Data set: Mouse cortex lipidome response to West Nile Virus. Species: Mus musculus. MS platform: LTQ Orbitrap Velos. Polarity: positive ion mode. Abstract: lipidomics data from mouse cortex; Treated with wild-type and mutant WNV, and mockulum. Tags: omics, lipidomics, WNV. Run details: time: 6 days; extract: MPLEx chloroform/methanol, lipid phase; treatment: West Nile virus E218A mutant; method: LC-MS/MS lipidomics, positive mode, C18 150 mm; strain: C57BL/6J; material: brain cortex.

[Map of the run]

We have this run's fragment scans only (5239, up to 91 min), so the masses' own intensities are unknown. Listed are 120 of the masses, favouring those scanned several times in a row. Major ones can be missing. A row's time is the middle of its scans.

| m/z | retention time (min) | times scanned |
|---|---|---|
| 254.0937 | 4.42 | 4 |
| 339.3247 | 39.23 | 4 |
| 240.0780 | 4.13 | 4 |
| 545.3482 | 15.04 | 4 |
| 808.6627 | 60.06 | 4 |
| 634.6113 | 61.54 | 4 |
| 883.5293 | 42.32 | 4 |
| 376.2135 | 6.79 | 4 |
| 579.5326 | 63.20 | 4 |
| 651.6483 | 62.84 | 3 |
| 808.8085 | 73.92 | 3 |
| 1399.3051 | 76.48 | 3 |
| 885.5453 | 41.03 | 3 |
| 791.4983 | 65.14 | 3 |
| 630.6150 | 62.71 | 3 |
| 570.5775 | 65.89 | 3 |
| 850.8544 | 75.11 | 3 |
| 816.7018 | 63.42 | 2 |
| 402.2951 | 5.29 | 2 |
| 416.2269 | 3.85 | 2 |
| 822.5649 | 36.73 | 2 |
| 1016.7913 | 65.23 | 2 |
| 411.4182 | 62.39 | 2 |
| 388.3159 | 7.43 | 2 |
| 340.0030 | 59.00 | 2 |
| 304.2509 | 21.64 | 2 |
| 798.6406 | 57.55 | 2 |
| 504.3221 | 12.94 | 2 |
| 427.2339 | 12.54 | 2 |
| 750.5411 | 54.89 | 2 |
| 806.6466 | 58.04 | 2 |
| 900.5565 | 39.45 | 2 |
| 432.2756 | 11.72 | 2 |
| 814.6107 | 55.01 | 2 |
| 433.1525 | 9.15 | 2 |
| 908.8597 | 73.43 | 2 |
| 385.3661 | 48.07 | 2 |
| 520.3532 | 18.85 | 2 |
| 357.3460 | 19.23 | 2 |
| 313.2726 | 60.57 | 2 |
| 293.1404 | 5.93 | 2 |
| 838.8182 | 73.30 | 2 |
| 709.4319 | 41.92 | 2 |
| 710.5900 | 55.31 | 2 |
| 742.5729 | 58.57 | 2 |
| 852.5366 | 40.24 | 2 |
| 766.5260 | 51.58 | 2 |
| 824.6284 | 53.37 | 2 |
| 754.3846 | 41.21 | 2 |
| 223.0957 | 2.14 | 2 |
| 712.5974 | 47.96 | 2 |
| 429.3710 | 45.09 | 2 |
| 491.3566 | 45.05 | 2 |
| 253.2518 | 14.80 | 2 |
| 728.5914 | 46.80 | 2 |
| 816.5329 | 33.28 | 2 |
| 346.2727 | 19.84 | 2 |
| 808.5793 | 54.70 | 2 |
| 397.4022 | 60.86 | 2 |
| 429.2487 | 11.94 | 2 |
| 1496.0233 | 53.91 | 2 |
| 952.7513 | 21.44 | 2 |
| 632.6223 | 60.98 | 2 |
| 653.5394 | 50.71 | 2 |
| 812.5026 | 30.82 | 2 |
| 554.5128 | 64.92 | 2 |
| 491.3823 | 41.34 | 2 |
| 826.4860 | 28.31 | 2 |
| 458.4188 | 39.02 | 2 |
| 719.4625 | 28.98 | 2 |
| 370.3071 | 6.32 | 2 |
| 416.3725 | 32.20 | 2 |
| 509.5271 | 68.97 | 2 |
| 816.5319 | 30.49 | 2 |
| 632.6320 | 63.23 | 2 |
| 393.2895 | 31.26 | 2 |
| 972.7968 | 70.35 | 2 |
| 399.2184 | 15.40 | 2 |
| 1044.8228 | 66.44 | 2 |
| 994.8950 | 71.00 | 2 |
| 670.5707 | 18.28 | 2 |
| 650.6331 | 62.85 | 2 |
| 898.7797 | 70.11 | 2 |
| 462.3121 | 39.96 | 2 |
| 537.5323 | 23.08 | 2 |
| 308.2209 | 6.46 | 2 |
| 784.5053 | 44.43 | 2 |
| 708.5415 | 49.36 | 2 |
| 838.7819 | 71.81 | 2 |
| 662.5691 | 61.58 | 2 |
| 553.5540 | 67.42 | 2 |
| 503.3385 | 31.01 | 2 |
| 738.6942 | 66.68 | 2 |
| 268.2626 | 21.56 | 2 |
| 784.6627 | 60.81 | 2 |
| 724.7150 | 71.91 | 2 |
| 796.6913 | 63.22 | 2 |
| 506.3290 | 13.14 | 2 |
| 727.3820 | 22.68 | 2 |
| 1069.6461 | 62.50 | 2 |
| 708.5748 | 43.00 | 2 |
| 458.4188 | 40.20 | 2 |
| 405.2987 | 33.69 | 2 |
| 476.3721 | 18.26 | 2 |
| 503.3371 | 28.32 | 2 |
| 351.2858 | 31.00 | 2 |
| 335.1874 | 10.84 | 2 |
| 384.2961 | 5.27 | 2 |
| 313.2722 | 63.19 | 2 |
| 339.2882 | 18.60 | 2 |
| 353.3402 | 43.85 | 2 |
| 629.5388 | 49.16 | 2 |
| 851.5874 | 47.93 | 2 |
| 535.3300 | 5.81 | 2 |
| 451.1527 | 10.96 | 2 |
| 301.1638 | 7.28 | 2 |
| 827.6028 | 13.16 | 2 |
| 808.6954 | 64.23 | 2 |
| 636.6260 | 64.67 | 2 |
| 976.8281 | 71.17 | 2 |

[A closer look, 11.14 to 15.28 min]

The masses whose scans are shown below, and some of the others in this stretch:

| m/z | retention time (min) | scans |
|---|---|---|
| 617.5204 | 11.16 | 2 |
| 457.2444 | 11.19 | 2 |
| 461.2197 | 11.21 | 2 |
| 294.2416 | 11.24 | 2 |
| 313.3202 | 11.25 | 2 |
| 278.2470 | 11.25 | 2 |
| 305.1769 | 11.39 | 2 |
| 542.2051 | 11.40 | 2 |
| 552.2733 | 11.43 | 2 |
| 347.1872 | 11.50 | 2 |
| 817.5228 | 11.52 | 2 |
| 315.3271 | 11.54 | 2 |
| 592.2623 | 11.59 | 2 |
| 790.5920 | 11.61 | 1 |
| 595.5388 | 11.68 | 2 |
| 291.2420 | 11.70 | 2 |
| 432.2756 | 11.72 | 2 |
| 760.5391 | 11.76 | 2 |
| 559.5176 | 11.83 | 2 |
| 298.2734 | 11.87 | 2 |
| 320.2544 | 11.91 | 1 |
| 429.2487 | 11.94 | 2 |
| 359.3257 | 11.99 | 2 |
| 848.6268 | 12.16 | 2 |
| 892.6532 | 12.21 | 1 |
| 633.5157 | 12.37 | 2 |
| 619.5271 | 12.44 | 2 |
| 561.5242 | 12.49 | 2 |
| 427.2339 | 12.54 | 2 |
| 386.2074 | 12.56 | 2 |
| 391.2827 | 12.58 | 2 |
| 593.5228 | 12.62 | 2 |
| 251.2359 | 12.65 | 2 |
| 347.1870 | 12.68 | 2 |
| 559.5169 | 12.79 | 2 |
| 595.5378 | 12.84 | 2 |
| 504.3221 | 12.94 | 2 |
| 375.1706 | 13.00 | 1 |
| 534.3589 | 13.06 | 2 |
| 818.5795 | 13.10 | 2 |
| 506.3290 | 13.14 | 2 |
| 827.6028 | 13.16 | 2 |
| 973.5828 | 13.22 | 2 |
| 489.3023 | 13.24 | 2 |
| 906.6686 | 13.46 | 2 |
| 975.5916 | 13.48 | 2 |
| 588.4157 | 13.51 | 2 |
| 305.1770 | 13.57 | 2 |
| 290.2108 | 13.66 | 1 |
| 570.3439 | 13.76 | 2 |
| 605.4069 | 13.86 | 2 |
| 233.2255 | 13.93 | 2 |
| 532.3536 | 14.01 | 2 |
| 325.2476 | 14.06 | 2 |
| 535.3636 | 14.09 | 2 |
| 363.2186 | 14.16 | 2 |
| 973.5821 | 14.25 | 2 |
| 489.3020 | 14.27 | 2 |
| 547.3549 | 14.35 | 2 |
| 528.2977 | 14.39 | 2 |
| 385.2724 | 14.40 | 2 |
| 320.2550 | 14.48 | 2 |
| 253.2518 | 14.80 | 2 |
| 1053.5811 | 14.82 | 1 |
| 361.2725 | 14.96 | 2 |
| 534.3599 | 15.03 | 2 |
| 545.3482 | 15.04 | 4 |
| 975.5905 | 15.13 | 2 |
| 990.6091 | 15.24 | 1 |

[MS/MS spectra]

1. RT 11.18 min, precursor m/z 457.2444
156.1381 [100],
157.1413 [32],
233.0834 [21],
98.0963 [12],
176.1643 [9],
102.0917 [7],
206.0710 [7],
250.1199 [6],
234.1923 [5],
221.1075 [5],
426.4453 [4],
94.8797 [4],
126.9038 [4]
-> Small ions: 156.1381 C9H18NO+, 102.0917 C5H12NO+, 98.0963 C6H12N+.

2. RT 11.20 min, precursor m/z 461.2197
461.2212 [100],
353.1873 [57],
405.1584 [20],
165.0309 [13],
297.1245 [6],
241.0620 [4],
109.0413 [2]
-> Losses from the precursor: C4H8 to 405.1584. Candidate ion formulas, none certain: C22H39O6P2+, score 0.32.

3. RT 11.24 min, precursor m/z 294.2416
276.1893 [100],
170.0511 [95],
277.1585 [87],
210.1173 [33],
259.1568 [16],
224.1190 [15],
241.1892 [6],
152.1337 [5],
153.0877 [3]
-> The ion is C18H32NO2+. A better scan would help confirm this. Much of the strong signal is not assigned to this ion.

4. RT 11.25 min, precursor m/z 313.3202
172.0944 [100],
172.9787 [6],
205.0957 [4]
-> Best ion formula, uncertain: C19H41N2O+. Much of the strong signal is not assigned to this ion.

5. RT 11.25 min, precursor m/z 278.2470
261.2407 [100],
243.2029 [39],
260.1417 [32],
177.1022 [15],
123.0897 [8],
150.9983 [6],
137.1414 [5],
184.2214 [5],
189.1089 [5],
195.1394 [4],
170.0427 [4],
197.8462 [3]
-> The ion is C18H32NO+. A better scan would help confirm this. Much of the strong signal is not assigned to this ion.

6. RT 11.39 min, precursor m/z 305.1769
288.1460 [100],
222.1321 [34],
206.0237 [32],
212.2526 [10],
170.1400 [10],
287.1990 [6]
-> The ion is C18H26ClN2+. A better scan would help confirm this.

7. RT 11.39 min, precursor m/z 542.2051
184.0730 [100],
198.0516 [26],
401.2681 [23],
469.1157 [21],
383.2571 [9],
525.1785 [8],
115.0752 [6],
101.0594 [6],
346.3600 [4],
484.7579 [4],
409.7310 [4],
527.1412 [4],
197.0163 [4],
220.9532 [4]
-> Small ions: 115.0752 C6H11O2+.

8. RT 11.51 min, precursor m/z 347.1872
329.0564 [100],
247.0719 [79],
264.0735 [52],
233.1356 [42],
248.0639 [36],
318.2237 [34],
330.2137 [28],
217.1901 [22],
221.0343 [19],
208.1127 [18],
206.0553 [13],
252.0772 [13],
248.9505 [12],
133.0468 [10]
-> The ion is C20H28ClN2O+. A better scan would help confirm this. Much of the strong signal is not assigned to this ion.

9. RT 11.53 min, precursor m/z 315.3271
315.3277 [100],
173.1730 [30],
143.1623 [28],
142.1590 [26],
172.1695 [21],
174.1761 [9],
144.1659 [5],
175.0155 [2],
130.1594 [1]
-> No confident match or formula.

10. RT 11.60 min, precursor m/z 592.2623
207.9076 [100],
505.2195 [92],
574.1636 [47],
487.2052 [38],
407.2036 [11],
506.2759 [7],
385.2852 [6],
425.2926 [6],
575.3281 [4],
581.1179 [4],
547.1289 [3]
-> The ion is C28H44NNaO9P+. A better scan would help confirm this. Much of the strong signal is not assigned to this ion.

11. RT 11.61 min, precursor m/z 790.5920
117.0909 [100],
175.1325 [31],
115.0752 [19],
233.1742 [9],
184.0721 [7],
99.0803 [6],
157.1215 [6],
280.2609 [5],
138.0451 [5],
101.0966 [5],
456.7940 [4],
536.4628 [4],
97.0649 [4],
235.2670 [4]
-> Small ions: 117.0909 C6H13O2+, 115.0752 C6H11O2+, 99.0803 C6H11O+.

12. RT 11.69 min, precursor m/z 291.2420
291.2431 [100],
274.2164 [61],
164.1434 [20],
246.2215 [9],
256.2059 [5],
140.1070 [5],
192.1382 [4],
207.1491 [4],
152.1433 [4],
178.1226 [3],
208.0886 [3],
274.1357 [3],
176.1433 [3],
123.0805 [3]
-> The ion is C18H31N2O+. Estimated probability 0.98.
Fragment ions:
- 291.2431 C18H31N2O+ (precursor)
- 274.2164 C18H28NO+ (loss of NH3)
- 256.2059 C18H26N+ (loss of H2O + NH3)
- 246.2215 C17H28N+ (loss of CH3NO)
- 207.1491 C12H19N2O+ (loss of C6H12)
- 192.1382 C12H18NO+ (loss of C6H13N)
- 178.1226 C11H16NO+
- 176.1433 C12H18N+
- 164.1434 C11H18N+
- 152.1433 C10H18N+
- 140.1070 C8H14NO+
- 123.0805 C8H11O+

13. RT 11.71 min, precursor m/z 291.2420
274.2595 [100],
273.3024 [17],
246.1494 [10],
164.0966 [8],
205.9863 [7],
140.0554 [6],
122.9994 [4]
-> The ion is C18H31N2O+. A better scan would help confirm this. Much of the strong signal is not assigned to this ion.

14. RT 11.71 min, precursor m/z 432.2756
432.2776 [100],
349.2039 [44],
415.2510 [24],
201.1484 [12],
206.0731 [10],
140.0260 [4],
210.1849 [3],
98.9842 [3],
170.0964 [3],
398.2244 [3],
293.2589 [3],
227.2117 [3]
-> Losses from the precursor: NH3 to 415.2510. Small ions: 170.0964 C12H12N+. Candidate ion formulas, none certain: C25H39ClN3O+, score 0.47.

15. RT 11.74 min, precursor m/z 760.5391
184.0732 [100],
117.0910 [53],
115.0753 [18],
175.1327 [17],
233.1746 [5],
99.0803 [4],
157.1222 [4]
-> Small ions: 117.0910 C6H13O2+, 115.0753 C6H11O2+.

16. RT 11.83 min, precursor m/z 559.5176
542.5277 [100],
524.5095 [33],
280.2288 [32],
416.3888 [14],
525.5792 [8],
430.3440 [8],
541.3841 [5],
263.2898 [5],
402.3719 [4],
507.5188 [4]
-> Reads as inorganic or metal-containing ion. Estimated probability 0.80.

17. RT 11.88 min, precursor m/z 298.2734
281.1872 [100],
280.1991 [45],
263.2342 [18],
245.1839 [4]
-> Best ion formula, uncertain: C18H36NO2+. A better scan would help confirm this. Much of the strong signal is not assigned to this ion.

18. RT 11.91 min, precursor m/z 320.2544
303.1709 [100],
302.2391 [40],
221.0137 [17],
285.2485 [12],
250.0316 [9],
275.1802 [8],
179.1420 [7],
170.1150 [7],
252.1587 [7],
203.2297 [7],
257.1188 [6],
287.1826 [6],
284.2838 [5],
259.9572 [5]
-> The ion is C18H35NNaO2+. Another ion of the same compound would help confirm this.

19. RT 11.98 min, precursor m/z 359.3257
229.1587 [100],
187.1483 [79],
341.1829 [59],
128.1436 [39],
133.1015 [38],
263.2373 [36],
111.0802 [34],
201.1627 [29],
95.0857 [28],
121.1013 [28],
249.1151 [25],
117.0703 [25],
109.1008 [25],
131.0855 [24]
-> Small ions: 133.1015 C10H13+, 131.0855 C10H11+, 128.1436 C8H18N+, 121.1013 C9H13+, 117.0703 C9H9+, 109.1008 C8H13+, 95.0857 C7H11+.

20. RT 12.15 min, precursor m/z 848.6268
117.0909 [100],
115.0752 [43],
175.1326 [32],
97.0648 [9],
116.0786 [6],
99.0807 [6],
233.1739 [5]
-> [M+NH4]+ of C42H86O15, probably CC(O)COC(C)COC(C)COC(C)COC(C)COC(C)COC(C)COC(C)COC(C)COC(C)COC(C)COC(C)COC(C)COC(C)CO. Estimated probability 0.77.
Possible structures for C42H86O15 [M+NH4]+ (probability):
- CC(O)COC(C)COC(C)COC(C)COC(C)COC(C)COC(C)COC(C)COC(C)COC(C)COC(C)COC(C)COC(C)COC(C)CO (0.77)
- not listed (0.23)
Fragment ions:
- 233.1739 C12H25O4+
- 175.1326 C9H19O3+
- 117.0909 C6H13O2+
- 115.0752 C6H11O2+
- 99.0807 C6H11O+
- 97.0648 C6H9O+

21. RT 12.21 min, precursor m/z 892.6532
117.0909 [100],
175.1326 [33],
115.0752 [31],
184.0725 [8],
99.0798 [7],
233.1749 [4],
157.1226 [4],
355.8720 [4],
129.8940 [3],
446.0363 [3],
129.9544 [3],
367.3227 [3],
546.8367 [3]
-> Small ions: 117.0909 C6H13O2+, 115.0752 C6H11O2+.

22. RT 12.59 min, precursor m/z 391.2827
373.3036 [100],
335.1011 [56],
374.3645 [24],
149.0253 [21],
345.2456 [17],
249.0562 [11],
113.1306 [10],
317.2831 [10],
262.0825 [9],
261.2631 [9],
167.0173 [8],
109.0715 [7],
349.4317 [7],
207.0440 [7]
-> Best ion formula, uncertain: C24H39O4+. Much of the strong signal is not assigned to this ion.

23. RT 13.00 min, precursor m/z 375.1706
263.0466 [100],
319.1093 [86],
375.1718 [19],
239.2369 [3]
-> Losses from the precursor: C4H8 to 319.1093. Candidate ion formulas, none certain: C21H28O4P+, score 0.59. The first would be C21H27O4P as [M+H]+. Assuming C21H28O4P+: peaks explained: 319.1093 C17H20O4P+, 263.0466 C13H12O4P+.

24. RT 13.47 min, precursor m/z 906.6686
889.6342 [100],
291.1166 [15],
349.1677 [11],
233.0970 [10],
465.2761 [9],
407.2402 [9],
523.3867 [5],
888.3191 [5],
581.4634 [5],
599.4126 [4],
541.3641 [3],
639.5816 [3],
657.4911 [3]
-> The ion is C45H96NO16+. A better scan would help confirm this.

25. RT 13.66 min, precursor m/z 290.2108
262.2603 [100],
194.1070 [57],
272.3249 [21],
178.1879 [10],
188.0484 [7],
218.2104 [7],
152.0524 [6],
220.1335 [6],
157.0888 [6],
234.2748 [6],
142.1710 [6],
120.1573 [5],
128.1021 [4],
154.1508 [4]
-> The ion is C18H28NO2+. A better scan would help confirm this. Much of the strong signal is not assigned to this ion.

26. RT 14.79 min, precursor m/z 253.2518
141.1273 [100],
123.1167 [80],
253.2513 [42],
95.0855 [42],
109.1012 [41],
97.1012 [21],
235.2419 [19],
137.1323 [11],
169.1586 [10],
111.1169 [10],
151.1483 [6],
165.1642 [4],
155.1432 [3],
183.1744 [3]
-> The ion is C17H33O+. Estimated probability 1.00.
Fragment ions:
- 253.2513 C17H33O+ (precursor)
- 235.2419 C17H31+ (loss of H2O)
- 169.1586 C11H21O+ (loss of C6H12)
- 165.1642 C12H21+ (loss of C5H12O)
- 151.1483 C11H19+
- 141.1273 C9H17O+
- 137.1323 C10H17+
- 123.1167 C9H15+
- 111.1169 C8H15+
- 109.1012 C8H13+
- 97.1012 C7H13+
- 95.0855 C7H11+

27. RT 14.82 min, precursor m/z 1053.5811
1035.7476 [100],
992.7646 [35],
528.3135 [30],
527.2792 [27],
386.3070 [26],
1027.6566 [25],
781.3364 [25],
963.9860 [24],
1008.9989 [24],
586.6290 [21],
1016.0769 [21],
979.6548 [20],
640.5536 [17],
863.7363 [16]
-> Best ion formula, uncertain: C50H87N2O21+. What was isolated is the M+2 isotope of that ion.

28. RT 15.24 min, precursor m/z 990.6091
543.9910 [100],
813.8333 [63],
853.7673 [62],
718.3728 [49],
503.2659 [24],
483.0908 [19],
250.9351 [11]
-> Best ion formula, uncertain: C58H90NO8P2+. Another ion of the same compound would help confirm this.

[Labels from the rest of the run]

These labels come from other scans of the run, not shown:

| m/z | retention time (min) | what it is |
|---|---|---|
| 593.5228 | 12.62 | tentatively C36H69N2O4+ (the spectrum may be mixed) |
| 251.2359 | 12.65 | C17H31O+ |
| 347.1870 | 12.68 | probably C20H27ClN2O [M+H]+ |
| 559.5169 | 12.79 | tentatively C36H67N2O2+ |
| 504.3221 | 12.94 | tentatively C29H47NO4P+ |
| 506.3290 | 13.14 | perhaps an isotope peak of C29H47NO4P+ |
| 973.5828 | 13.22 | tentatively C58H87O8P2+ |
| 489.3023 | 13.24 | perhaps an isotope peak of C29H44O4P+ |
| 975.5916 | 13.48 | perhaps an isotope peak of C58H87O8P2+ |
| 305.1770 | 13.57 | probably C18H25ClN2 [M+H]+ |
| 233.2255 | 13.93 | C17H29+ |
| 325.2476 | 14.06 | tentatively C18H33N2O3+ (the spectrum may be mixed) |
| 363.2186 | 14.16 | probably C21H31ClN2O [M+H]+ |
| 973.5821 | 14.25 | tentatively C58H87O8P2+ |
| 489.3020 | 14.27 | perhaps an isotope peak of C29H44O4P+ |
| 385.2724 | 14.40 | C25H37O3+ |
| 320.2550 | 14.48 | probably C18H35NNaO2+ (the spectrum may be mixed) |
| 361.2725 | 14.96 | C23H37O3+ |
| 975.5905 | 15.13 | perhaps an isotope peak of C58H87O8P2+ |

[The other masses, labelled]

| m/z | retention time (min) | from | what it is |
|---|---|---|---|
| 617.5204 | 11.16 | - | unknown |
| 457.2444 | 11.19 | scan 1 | unknown |
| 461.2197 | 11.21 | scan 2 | unknown |
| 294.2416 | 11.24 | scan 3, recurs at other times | probably C18H32NO2+ (the spectrum may be mixed) (perhaps background, or a peak's tail) |
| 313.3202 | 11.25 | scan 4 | tentatively C19H41N2O+ (the spectrum may be mixed) |
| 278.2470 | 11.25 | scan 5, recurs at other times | probably C18H32NO+ (the spectrum may be mixed) (perhaps background, or a peak's tail) |
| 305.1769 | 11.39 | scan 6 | probably C18H26ClN2+ |
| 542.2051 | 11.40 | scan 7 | unknown |
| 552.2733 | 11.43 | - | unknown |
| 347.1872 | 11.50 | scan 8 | probably C20H28ClN2O+ (the spectrum may be mixed) |
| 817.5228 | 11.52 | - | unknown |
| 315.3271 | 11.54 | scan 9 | unknown |
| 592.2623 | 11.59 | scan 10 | probably C28H44NNaO9P+ (the spectrum may be mixed) |
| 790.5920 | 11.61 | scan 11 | unknown |
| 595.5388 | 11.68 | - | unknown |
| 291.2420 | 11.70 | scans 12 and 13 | C18H31N2O+ |
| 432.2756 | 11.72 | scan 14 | unknown |
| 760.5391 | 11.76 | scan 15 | unknown |
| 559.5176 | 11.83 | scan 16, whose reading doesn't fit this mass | unknown |
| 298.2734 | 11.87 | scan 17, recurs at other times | tentatively C18H36NO2+ (the spectrum may be mixed) (perhaps background, or a peak's tail) |
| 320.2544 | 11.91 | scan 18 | probably C18H35NNaO2+ |
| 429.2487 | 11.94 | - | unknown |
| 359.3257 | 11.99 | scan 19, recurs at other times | unknown (perhaps background, or a peak's tail) |
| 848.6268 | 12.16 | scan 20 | likely CC(O)COC(C)COC(C)COC(C)COC(C)COC(C)COC(C)COC(C)COC(C)COC(C)COC(C)COC(C)COC(C)COC(C)CO, C42H86O15 [M+NH4]+, usually a lab contaminant |
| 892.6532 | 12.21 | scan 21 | unknown |
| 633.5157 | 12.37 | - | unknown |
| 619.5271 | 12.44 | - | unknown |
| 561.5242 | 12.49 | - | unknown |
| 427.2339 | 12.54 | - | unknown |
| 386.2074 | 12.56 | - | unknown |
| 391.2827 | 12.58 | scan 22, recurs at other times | tentatively C24H39O4+ (the spectrum may be mixed) (perhaps background, or a peak's tail) |
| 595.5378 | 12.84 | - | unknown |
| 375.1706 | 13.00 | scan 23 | unknown |
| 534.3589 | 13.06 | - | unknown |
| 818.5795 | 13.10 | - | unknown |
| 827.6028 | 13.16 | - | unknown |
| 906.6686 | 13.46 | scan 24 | probably C45H96NO16+ |
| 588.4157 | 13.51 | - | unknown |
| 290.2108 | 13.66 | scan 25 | probably C18H28NO2+ (the spectrum may be mixed) |
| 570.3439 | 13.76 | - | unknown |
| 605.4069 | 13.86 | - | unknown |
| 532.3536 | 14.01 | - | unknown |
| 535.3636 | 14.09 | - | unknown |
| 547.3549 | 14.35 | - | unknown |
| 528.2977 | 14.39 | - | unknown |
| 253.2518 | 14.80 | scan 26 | C17H33O+ |
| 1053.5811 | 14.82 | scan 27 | perhaps an isotope peak of C50H87N2O21+ |
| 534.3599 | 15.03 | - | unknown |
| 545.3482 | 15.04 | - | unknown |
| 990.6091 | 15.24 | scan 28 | tentatively C58H90NO8P2+ |